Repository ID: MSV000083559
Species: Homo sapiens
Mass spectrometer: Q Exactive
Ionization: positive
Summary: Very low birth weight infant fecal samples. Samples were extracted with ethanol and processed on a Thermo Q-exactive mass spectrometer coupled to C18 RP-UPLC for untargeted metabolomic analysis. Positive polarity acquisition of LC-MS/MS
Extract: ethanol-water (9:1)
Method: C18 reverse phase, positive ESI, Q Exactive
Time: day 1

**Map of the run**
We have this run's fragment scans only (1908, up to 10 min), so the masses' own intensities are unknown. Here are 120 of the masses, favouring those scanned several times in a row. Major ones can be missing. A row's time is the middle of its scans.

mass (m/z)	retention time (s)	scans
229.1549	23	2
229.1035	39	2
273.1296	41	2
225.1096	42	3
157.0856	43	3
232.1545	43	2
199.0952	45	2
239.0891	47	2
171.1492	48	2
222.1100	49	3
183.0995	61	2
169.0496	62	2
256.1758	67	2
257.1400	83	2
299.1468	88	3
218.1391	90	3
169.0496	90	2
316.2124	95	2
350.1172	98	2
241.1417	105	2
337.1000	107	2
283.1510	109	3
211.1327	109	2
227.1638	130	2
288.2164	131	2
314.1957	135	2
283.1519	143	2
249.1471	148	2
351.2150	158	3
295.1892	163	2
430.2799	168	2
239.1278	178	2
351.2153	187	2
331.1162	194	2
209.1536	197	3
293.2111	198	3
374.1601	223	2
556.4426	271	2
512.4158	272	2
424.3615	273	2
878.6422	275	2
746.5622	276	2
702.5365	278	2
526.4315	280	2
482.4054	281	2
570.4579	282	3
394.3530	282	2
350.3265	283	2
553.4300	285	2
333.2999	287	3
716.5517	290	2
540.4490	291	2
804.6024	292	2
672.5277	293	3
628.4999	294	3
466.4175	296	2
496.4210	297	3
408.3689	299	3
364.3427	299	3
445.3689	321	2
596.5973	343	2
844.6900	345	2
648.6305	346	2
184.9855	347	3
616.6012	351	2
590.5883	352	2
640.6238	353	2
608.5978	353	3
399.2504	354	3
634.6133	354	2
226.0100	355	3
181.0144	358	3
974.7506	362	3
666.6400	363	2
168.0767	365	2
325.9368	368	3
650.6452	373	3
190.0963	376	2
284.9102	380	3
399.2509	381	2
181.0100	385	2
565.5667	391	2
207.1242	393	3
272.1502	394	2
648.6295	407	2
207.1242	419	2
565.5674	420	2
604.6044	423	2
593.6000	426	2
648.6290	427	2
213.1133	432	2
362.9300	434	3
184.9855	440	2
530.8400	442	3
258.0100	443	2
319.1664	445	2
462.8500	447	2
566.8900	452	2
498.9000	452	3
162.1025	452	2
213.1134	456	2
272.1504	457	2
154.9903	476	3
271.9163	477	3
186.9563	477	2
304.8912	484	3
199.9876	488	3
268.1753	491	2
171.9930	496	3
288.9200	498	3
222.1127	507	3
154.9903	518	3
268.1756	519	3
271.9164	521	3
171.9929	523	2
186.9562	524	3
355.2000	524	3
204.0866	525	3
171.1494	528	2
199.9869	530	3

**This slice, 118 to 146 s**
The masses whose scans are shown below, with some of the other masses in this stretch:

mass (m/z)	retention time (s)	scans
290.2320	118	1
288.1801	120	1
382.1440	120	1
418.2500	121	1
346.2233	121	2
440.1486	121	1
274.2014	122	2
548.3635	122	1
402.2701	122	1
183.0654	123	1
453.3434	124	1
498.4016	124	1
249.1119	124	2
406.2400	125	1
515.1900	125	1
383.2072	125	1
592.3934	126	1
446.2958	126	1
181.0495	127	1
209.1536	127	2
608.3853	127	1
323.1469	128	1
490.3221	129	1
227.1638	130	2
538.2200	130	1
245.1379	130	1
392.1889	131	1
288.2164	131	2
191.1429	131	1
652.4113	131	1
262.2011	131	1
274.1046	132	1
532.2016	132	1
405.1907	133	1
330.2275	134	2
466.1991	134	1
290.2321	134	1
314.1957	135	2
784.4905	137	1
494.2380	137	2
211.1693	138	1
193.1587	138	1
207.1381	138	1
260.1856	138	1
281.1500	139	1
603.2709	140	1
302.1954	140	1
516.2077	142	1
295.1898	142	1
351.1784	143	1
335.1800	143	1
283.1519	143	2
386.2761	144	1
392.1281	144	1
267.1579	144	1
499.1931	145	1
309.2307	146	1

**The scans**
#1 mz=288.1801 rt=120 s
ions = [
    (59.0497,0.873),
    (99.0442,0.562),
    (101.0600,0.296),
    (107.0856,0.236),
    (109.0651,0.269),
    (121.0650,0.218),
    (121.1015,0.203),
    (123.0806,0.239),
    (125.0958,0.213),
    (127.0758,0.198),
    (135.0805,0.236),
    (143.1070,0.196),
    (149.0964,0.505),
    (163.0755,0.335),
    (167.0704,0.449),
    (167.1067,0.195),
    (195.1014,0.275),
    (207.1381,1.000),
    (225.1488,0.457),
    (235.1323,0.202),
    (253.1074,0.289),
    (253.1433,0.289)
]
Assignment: Ion C14H26NO5+, likely [M+NH4]+ of C14H22O5; structure open.
Peak assignments: 59.0497 C3H7O+; 99.0442 C5H7O2+; 101.0600 C5H9O2+; 107.0856 C8H11+; 109.0651 C7H9O+; 121.0650 C8H9O+; 121.1015 C9H13+; 123.0806 C8H11O+; 125.0958 C8H13O+; 127.0758 C7H11O2+; 135.0805 C9H11O+; 143.1070 C8H15O2+; 149.0964 C10H13O+; 167.1067 C10H15O2+; 195.1014 C11H15O3+; 207.1381 C13H19O2+; 225.1488 C13H21O3+; 235.1323 C14H19O3+; 253.1433 C14H21O4+

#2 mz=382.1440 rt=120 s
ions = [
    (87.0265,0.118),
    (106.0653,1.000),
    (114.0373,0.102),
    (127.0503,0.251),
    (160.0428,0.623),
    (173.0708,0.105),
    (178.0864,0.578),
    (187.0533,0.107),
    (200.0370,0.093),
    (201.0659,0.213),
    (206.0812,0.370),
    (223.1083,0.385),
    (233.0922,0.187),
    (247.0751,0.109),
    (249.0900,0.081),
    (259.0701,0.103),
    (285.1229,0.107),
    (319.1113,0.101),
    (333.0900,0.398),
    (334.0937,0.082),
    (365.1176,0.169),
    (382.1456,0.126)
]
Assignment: Ion C17H24N3O5S+, likely [M+H]+ of C17H23N3O5S; structure open. Likely class: Carboxylic acids and derivatives.
Peak assignments: 87.0265 C4H7S+; 106.0653 C7H8N+; 114.0373 C5H8NS+; 127.0503 C5H7N2O2+; 160.0428 C6H10NO2S+; 173.0708 C10H9N2O+; 178.0864 C10H12NO2+; 201.0659 C11H9N2O2+; 206.0812 C11H12NO3+; 223.1083 C11H15N2O3+; 233.0922 C12H13N2O3+; 247.0751 C9H15N2O4S+; 249.0900 C9H17N2O4S+; 259.0701 C13H11N2O4+; 285.1229 C16H17N2O3+; 319.1113 C16H19N2O3S+; 333.0900 C16H17N2O4S+; 365.1176 C17H21N2O5S+; 382.1456 C17H24N3O5S+ precursor
Ranked candidates for C17H23N3O5S [M+H]+: 0.14 COC(=O)C(NC(=O)C(N)c1ccccc1)C1NC(C(=O)O)C(C)(C)S1 (in silico); 0.86 none of these

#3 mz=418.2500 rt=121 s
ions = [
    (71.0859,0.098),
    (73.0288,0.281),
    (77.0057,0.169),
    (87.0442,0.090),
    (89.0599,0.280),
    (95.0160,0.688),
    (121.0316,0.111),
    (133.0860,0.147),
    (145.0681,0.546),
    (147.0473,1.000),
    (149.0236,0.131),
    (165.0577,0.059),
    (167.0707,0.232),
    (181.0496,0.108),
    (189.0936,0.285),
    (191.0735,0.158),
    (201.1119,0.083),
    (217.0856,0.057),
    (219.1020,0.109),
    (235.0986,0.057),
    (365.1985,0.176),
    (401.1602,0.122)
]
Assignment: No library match. No formula scored well. Fragments with one fitting formula: 89.0599 C4H9O2+, 87.0442 C4H7O2+, 73.0288 C3H5O2+, 71.0859 C5H11+. Possible markers: 89.0599 (polyethylene glycol unit).

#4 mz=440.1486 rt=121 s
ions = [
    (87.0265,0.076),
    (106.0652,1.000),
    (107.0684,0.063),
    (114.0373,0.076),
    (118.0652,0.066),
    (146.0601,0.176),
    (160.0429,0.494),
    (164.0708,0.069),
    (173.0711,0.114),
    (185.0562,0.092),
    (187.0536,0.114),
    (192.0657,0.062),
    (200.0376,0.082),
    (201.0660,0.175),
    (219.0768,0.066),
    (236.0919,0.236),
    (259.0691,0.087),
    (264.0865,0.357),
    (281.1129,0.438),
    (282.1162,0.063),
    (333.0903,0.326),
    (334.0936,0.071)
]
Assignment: Ion C19H26N3O7S+, likely [M+H]+ of C19H25N3O7S; structure open.
Peak assignments: 87.0265 C4H7S+; 106.0652 C7H8N+; 114.0373 C5H8NS+; 118.0652 C8H8N+; 146.0601 C9H8NO+; 160.0429 C6H10NO2S+; 164.0708 C9H10NO2+; 173.0711 C10H9N2O+; 185.0562 C7H9N2O4+; 192.0657 C10H10NO3+; 200.0376 C8H10NO3S+; 201.0660 C11H9N2O2+; 219.0768 C11H11N2O3+; 236.0919 C12H14NO4+; 264.0865 C13H14NO5+; 281.1129 C13H17N2O5+; 333.0903 C16H17N2O4S+

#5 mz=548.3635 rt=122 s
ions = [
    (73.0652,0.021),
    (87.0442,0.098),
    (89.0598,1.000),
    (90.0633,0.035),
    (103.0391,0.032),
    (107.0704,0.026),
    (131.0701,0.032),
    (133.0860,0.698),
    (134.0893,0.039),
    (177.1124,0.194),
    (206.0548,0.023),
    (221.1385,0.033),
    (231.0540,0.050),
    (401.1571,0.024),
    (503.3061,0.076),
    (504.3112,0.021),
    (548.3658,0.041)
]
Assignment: Ion C24H54NO12+, likely [M+NH4]+ of C24H50O12; structure open.
Peak assignments: 87.0442 C4H7O2+; 89.0598 C4H9O2+; 133.0860 C6H13O3+; 177.1124 C8H17O4+; 503.3061 C22H47O12+; 548.3658 C24H54NO12+ precursor
Ranked candidates for C24H50O12 [M+NH4]+: 0.13 CCOCCOCCOCCOCCOCCOCCOCCOCCOCCOCCOCCO (in silico); 0.87 none of these

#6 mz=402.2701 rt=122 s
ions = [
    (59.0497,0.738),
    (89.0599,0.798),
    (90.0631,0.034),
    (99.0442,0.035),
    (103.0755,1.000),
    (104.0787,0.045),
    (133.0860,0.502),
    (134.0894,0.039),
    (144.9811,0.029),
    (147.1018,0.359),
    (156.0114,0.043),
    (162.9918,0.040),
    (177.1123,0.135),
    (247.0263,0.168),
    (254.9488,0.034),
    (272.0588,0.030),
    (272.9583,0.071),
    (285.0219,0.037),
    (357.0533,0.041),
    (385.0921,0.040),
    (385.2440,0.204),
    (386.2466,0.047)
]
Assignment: [M+NH4]+ of C17H36O9, probably COCCOCCOCCOCCOCCOCCOCCOCCO. Likely class: Organooxygen compounds.
Peak assignments: 59.0497 C3H7O+; 89.0599 C4H9O2+; 103.0755 C5H11O2+ (piece *CCOCCOC); 133.0860 C6H13O3+; 147.1018 C7H15O3+ (piece *CCOCCOCCOC); 177.1123 C8H17O4+; 385.2440 C17H37O9+
Ranked candidates for C17H36O9 [M+NH4]+: 0.74 COCCOCCOCCOCCOCCOCCOCCOCCO; 0.26 none of these

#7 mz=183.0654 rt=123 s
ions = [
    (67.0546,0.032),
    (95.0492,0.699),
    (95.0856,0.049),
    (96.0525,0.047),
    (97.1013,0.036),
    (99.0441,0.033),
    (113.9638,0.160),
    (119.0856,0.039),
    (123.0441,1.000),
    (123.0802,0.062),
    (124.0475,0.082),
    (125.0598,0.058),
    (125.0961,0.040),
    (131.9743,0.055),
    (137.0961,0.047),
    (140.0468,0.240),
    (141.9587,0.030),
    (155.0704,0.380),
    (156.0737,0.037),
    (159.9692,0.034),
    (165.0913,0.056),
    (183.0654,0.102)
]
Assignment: Ion C9H11O4+, likely [M+H]+ of C9H10O4; structure open.
Peak assignments: 95.0492 C6H7O+; 95.0856 C7H11+; 123.0441 C7H7O2+; 125.0598 C7H9O2+; 140.0468 C7H8O3+•; 155.0704 C8H11O3+; 183.0654 C9H11O4+ precursor
Ranked candidates for C9H10O4 [M+H]+: 0.28 Syringaldehyde, COc1cc(C=O)cc(OC)c1O; 0.03 5-hydroxy-2,4-dimethoxybenzaldehyde, COc1cc(OC)c(C=O)cc1O; 0.03 4-hydroxy-2,5-dimethoxybenzaldehyde, COc1cc(C=O)c(OC)cc1O; 0.66 none of these

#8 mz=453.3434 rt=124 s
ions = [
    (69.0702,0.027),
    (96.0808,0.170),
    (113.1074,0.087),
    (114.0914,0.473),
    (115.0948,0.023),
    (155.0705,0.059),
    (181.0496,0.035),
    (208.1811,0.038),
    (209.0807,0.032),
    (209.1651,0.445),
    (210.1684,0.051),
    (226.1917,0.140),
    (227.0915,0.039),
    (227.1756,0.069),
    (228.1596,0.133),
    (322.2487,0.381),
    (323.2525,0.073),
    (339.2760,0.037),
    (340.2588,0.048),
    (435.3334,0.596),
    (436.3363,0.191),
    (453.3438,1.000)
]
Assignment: Composition C24H45N4O4+; not identified further.
Peak assignments: 69.0702 C5H9+; 96.0808 C6H10N+; 113.1074 C6H13N2+; 114.0914 C6H12NO+; 155.0705 C8H11O3+; 181.0496 C9H9O4+; 208.1811 C12H22N3+; 209.0807 C11H13O4+; 209.1651 C12H21N2O+; 226.1917 C12H24N3O+; 227.1756 C12H23N2O2+; 228.1596 C12H22NO3+; 322.2487 C18H32N3O2+; 339.2760 C18H35N4O2+; 340.2588 C18H34N3O3+; 435.3334 C24H43N4O3+; 453.3438 C24H45N4O4+ precursor

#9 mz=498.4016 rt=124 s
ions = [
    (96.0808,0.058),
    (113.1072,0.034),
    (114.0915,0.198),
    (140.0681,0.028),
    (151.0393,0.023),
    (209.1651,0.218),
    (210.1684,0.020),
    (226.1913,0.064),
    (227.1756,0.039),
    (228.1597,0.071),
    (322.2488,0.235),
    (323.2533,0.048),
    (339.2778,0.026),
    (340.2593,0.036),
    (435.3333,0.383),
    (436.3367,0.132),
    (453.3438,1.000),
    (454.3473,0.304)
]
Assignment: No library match. No formula scored well. Losses from the precursor: C2H7N to 453.3438. Fragments with one fitting formula: 96.0808 C6H10N+.

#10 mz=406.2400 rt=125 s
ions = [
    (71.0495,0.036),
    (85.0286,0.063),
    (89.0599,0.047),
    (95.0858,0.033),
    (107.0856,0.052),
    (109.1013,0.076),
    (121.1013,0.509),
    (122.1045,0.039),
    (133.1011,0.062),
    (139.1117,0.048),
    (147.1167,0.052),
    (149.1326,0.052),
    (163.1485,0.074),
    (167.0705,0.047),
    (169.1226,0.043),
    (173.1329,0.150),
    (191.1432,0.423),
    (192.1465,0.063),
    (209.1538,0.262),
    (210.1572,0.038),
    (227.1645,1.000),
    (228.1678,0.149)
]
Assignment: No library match. Candidate ion formulas, none certain: C26H32NO3+ 0.11. Fragments with one fitting formula: 173.1329 C13H17+, 163.1485 C12H19+, 149.1326 C11H17+, 147.1167 C11H15+, 133.1011 C10H13+, 121.1013 C9H13+, 109.1013 C8H13+, 107.0856 C8H11+, 85.0286 C4H5O2+.

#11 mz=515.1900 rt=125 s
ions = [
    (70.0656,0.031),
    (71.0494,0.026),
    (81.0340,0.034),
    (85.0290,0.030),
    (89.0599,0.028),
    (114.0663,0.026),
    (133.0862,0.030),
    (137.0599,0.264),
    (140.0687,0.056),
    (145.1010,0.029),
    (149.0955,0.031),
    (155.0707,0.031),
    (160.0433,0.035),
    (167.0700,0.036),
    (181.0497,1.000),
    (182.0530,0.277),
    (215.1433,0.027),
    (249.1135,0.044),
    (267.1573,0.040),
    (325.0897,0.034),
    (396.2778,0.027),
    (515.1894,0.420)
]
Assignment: Ion C25H32NaO10+, likely [M+Na]+ of C25H32O10; structure open.
Peak assignments: 137.0599 C8H9O2+; 181.0497 C9H9O4+; 249.1135 C14H17O4+; 267.1573 C13H24NaO4+; 515.1894 C25H32NaO10+ precursor
Ranked candidates for C25H32O10 [M+Na]+: 0.20 COc1cc(C(=O)OCC2OC(OC(C)CCc3ccccc3)C(O)C(O)C2O)cc(OC)c1O (in silico); 0.80 none of these

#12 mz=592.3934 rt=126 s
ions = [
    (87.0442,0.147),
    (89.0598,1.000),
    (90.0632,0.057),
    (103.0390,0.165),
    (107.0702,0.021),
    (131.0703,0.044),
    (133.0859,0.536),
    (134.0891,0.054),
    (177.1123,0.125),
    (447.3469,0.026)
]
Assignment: Ion C26H58NO13+, likely [M+NH4]+ of C26H54O13; structure open. Likely class: Organooxygen compounds.
Peak assignments: 87.0442 C4H7O2+; 89.0598 C4H9O2+; 103.0390 C4H7O3+; 131.0703 C6H11O3+; 133.0859 C6H13O3+; 177.1123 C8H17O4+
Ranked candidates for C26H54O13 [M+NH4]+: 0.16 CCOCCOCCOCCOCCOCCOCCOCCOCCOCCOCCOCCOCCO; 0.09 OCCOCCOCCOCCOCCOCCCCOCCOCCOCCOCCOCCOCCO; 0.75 none of these

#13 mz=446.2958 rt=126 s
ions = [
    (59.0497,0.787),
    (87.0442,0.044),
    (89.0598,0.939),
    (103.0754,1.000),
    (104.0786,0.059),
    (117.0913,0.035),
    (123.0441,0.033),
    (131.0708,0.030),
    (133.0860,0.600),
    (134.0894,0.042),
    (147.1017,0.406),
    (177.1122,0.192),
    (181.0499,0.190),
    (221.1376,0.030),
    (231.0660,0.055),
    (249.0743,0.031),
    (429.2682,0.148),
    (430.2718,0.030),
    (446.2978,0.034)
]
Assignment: [M+NH4]+ of C19H40O10, probably nonaethylene glycol monomethyl ether, COCCOCCOCCOCCOCCOCCOCCOCCOCCO.
Peak assignments: 59.0497 C3H7O+; 87.0442 C4H7O2+; 89.0598 C4H9O2+; 103.0754 C5H11O2+ (piece *CCOCCOC); 133.0860 C6H13O3+; 147.1017 C7H15O3+ (piece *CCOCCOCCOC); 177.1122 C8H17O4+; 181.0499 C9H9O4+; 429.2682 C19H41O10+; 446.2978 C19H44NO10+ precursor
Ranked candidates for C19H40O10 [M+NH4]+: 0.74 nonaethylene glycol monomethyl ether, COCCOCCOCCOCCOCCOCCOCCOCCOCCO; 0.26 none of these

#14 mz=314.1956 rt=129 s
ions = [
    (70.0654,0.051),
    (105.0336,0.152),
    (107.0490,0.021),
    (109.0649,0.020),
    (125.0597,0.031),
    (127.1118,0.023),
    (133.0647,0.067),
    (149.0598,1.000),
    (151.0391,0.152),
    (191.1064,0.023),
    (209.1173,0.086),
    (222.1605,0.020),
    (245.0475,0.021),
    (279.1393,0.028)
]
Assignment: Tentative composition C16H28NO5+.
Peak assignments: 105.0336 C7H5O+; 133.0647 C9H9O+; 149.0598 C9H9O2+; 151.0391 C8H7O3+; 209.1173 C12H17O3+
Ranked candidates for C16H24O5 [M+NH4]+: 0.08 2-[2-(2-propan-2-yloxyethoxy)ethoxy]ethyl benzoate, CC(C)OCCOCCOCCOC(=O)c1ccccc1; 0.03 2-[2-(2-propoxyethoxy)ethoxy]ethyl benzoate, CCCOCCOCCOCCOC(=O)c1ccccc1 (in silico); 0.89 none of these

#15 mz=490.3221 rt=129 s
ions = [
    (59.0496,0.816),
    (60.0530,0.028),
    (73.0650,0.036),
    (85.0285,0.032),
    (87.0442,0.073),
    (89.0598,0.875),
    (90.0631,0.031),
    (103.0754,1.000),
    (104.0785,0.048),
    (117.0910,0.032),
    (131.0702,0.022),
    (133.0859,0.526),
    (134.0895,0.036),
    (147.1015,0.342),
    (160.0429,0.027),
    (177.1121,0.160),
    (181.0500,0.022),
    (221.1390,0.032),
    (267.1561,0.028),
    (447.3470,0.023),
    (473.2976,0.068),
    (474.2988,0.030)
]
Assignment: [M+NH4]+ of C21H44O11, probably COCCOCCOCCOCCOCCOCCOCCOCCOCCOCCO.
Peak assignments: 59.0496 C3H7O+; 87.0442 C4H7O2+; 89.0598 C4H9O2+; 103.0754 C5H11O2+ (piece *CCOCCOC); 133.0859 C6H13O3+; 147.1015 C7H15O3+ (piece *CCOCCOCCOC); 177.1121 C8H17O4+; 473.2976 C21H45O11+
Ranked candidates for C21H44O11 [M+NH4]+: 0.73 COCCOCCOCCOCCOCCOCCOCCOCCOCCOCCO; 0.27 none of these

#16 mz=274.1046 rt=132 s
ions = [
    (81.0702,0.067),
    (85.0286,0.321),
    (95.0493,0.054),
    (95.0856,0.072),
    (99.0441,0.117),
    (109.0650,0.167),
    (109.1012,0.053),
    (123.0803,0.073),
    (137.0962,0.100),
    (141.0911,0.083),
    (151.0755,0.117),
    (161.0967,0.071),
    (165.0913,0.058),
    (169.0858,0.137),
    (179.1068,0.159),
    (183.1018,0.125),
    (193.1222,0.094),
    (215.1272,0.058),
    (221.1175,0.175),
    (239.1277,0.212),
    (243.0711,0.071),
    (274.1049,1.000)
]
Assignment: [M+Na]+ of C13H17NO4, probably CCOC(=O)C(Cc1ccc(O)cc1)NC(C)=O. This ion alone may not settle the call.
Peak assignments: 81.0702 C6H9+; 85.0286 C4H5O2+; 95.0493 C6H7O+ (piece *c1ccc(O)cc1); 95.0856 C7H11+; 99.0441 C5H7O2+; 109.0650 C7H9O+ (piece *Cc1ccc(O)cc1); 109.1012 C8H13+; 123.0803 C8H11O+; 137.0962 C9H13O+; 141.0911 C8H13O2+; 151.0755 C9H11O2+; 161.0967 C11H13O+; 165.0913 C10H13O2+; 169.0858 C9H13O3+; 179.1068 C11H15O2+; 183.1018 C10H15O3+; 193.1222 C12H17O2+; 221.1175 C13H17O3+; 274.1049 C13H17NNaO4+ precursor

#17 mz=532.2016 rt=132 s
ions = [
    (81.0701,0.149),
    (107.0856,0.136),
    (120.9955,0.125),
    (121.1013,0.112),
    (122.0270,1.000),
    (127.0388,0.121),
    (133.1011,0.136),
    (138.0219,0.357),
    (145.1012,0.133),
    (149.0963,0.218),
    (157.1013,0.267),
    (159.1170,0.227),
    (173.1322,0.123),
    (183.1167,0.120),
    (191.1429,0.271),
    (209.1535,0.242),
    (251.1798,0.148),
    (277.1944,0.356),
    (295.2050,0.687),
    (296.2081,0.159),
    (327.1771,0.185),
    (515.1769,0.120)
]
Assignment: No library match. Candidate ion formulas, none certain: C27H34NO8S+ 0.22. Losses from the precursor: NH3 to 515.1769. Fragments with one fitting formula: 173.1322 C13H17+, 159.1170 C12H15+, 157.1013 C12H13+, 149.0963 C10H13O+, 145.1012 C11H13+, 133.1011 C10H13+, 121.1013 C9H13+, 107.0856 C8H11+, 81.0701 C6H9+.

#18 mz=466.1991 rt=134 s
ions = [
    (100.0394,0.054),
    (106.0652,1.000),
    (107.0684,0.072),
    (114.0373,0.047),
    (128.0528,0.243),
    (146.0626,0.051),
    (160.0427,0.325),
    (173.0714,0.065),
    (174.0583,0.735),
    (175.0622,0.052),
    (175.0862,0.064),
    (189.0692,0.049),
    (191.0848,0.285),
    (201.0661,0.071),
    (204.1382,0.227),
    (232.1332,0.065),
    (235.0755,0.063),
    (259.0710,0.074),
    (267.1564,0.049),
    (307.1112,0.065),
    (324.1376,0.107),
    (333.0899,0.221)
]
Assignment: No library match. Candidate ion formulas, none certain: C22H32N3O6S+ 0.12. Fragments with one fitting formula: 106.0652 C7H8N+, 100.0394 C4H6NO2+.

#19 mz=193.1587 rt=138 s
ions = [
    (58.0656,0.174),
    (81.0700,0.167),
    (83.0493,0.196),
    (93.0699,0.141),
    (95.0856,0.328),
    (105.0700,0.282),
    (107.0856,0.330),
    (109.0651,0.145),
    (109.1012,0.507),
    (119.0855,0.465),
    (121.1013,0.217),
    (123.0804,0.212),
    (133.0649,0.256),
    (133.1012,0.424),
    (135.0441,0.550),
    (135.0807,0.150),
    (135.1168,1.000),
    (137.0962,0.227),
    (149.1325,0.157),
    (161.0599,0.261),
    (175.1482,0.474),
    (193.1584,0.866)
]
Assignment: Ion C13H21O+, likely [M+H]+ of C13H20O; structure open.
Peak assignments: 81.0700 C6H9+; 83.0493 C5H7O+; 93.0699 C7H9+; 95.0856 C7H11+; 105.0700 C8H9+; 107.0856 C8H11+; 109.0651 C7H9O+; 109.1012 C8H13+; 119.0855 C9H11+; 121.1013 C9H13+; 123.0804 C8H11O+; 133.1012 C10H13+; 135.0807 C9H11O+; 135.1168 C10H15+; 137.0962 C9H13O+; 149.1325 C11H17+; 175.1482 C13H19+; 193.1584 C13H21O+ precursor

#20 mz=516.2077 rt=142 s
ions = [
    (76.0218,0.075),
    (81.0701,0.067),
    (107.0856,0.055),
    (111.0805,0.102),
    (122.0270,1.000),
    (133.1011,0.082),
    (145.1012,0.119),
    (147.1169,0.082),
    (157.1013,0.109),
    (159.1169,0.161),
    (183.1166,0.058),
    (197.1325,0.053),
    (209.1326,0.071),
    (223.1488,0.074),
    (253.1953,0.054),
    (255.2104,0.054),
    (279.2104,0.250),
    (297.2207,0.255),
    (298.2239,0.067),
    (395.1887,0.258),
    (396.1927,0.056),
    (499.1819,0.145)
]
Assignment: Ion C24H38NO7S2+, likely [M+H]+ of C24H37NO7S2; structure open.
Peak assignments: 76.0218 C2H6NS+; 81.0701 C6H9+; 107.0856 C8H11+; 111.0805 C7H11O+; 122.0270 C3H8NO2S+; 133.1011 C10H13+; 145.1012 C11H13+; 147.1169 C11H15+; 157.1013 C12H13+; 159.1169 C12H15+; 183.1166 C14H15+; 197.1325 C15H17+; 209.1326 C16H17+; 223.1488 C17H19+; 253.1953 C19H25+; 255.2104 C19H27+; 279.2104 C21H27+; 297.2207 C21H29O+; 395.1887 C21H31O5S+; 499.1819 C24H35O7S2+
Ranked candidates for C24H37NO7S2 [M+H]+: 0.15 CC(=O)C1C(SCC(N)C(=O)O)CC2C3CC=C4CC(OS(=O)(=O)O)CCC4(C)C3CCC21C (in silico); 0.85 none of these

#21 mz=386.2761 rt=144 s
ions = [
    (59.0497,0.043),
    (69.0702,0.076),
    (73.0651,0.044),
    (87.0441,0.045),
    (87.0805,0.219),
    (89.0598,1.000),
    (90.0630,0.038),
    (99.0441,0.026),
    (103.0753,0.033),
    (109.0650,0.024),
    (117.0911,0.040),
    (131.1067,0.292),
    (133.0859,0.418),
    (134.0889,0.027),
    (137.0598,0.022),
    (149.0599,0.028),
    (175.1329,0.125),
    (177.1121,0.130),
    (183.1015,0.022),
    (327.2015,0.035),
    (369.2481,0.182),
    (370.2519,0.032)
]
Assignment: Tentatively CCCOCCOCCOCCOCCOCCOCCOCCO (C17H36O8, [M+NH4]+).
Peak assignments: 59.0497 C3H7O+; 69.0702 C5H9+; 73.0651 C4H9O+; 87.0441 C4H7O2+; 87.0805 C5H11O+; 89.0598 C4H9O2+; 117.0911 C6H13O2+; 131.1067 C7H15O2+; 133.0859 C6H13O3+; 175.1329 C9H19O3+; 177.1121 C8H17O4+; 369.2481 C17H37O8+
Ranked candidates for C17H36O8 [M+NH4]+: 0.62 CCCOCCOCCOCCOCCOCCOCCOCCO; 0.06 CC(C)OCCOCCOCCOCCOCCOCCOCCO; 0.32 none of these

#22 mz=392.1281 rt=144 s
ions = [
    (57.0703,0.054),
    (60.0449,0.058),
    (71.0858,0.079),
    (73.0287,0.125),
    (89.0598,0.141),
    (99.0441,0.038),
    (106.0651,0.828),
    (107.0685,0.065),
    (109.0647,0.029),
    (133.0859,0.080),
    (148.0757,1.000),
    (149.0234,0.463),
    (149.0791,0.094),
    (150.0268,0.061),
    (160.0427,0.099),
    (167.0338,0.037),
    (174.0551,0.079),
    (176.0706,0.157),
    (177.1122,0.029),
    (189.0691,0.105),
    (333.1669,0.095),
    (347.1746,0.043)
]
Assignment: Tentatively CC(=O)NC(C(=O)NC1C(=O)N2C1SC(C)(C)C2C(=O)O)c1ccccc1 or a related isomer (C18H21N3O5S, [M+H]+).
Peak assignments: 57.0703 C4H9+; 60.0449 C2H6NO+; 71.0858 C5H11+; 73.0287 C3H5O2+; 106.0651 C7H8N+; 148.0757 C9H10NO+; 149.0234 C8H5O3+; 160.0427 C6H10NO2S+; 174.0551 C10H8NO2+; 176.0706 C10H10NO2+

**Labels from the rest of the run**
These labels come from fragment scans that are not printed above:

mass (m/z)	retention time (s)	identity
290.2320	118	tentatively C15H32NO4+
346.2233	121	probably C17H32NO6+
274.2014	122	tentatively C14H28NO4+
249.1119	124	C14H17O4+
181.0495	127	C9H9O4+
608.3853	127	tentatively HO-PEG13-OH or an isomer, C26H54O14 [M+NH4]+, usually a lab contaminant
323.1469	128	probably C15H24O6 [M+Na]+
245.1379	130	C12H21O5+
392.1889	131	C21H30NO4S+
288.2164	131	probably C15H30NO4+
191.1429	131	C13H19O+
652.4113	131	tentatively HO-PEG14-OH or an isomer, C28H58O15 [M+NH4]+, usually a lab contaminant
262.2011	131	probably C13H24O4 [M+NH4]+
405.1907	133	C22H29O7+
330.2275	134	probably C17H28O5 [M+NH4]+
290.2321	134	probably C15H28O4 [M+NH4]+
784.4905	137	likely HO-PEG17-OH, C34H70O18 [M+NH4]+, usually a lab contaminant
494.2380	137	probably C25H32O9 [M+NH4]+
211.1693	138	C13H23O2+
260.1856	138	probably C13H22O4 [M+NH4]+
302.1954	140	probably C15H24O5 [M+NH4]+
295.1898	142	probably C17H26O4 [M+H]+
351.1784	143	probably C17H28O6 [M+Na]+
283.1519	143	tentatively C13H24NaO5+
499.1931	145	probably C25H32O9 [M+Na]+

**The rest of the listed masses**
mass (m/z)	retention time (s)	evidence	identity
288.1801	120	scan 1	probably C14H22O5 [M+NH4]+
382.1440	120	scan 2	probably C17H23N3O5S [M+H]+
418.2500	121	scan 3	unlabelled
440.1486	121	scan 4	probably C19H25N3O7S [M+H]+
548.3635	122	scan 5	probably C24H50O12 [M+NH4]+
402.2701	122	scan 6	likely COCCOCCOCCOCCOCCOCCOCCOCCO, C17H36O9 [M+NH4]+, usually a lab contaminant
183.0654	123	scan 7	probably C9H10O4 [M+H]+
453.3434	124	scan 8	C24H45N4O4+
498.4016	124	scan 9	unlabelled
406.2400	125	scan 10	unlabelled
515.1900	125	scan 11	probably C25H32O10 [M+Na]+
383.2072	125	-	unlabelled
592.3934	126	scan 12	probably C26H54O13 [M+NH4]+
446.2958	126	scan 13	likely nonaethylene glycol monomethyl ether, C19H40O10 [M+NH4]+, usually a lab contaminant
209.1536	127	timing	probably [M+H-2H2O]+ of the molecule that gives 262.2011 (C13H24O4)
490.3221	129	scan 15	likely COCCOCCOCCOCCOCCOCCOCCOCCOCCOCCO, C21H44O11 [M+NH4]+, usually a lab contaminant
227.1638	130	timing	probably [M+H-H2O]+ of the molecule that gives 262.2011 (C13H24O4)
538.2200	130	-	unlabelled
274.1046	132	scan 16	likely CCOC(=O)C(Cc1ccc(O)cc1)NC(C)=O, C13H17NO4 [M+Na]+
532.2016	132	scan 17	unlabelled
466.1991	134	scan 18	unlabelled
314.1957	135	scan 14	tentatively C16H28NO5+
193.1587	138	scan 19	probably C13H20O [M+H]+
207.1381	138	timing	probably [M+H-2H2O]+ of the molecule that gives 260.1856 (C13H22O4)
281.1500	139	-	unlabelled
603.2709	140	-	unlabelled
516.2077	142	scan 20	probably C24H37NO7S2 [M+H]+
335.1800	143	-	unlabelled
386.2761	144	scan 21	tentatively CCCOCCOCCOCCOCCOCCOCCOCCO, C17H36O8 [M+NH4]+, usually a lab contaminant
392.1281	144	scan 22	tentatively CC(=O)NC(C(=O)NC1C(=O)N2C1SC(C)(C)C2C(=O)O)c1ccccc1 or an isomer, C18H21N3O5S [M+H]+
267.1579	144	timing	probably [M+H-H2O]+ of the molecule that gives 302.1954 (C15H24O5)
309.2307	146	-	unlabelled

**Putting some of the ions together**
- At 131 s, 3 masses probably come from one molecule, C13H24O4: 262.2011 [M+NH4]+, 227.1638 [M+H-H2O]+ and 209.1536 [M+H-2H2O]+.
- At 138 s, 2 masses probably come from one molecule, C13H22O4: 260.1856 [M+NH4]+ and 207.1381 [M+H-2H2O]+.
- At 140 s, 2 masses probably come from one molecule, C15H24O5: 302.1954 [M+NH4]+ and 267.1579 [M+H-H2O]+.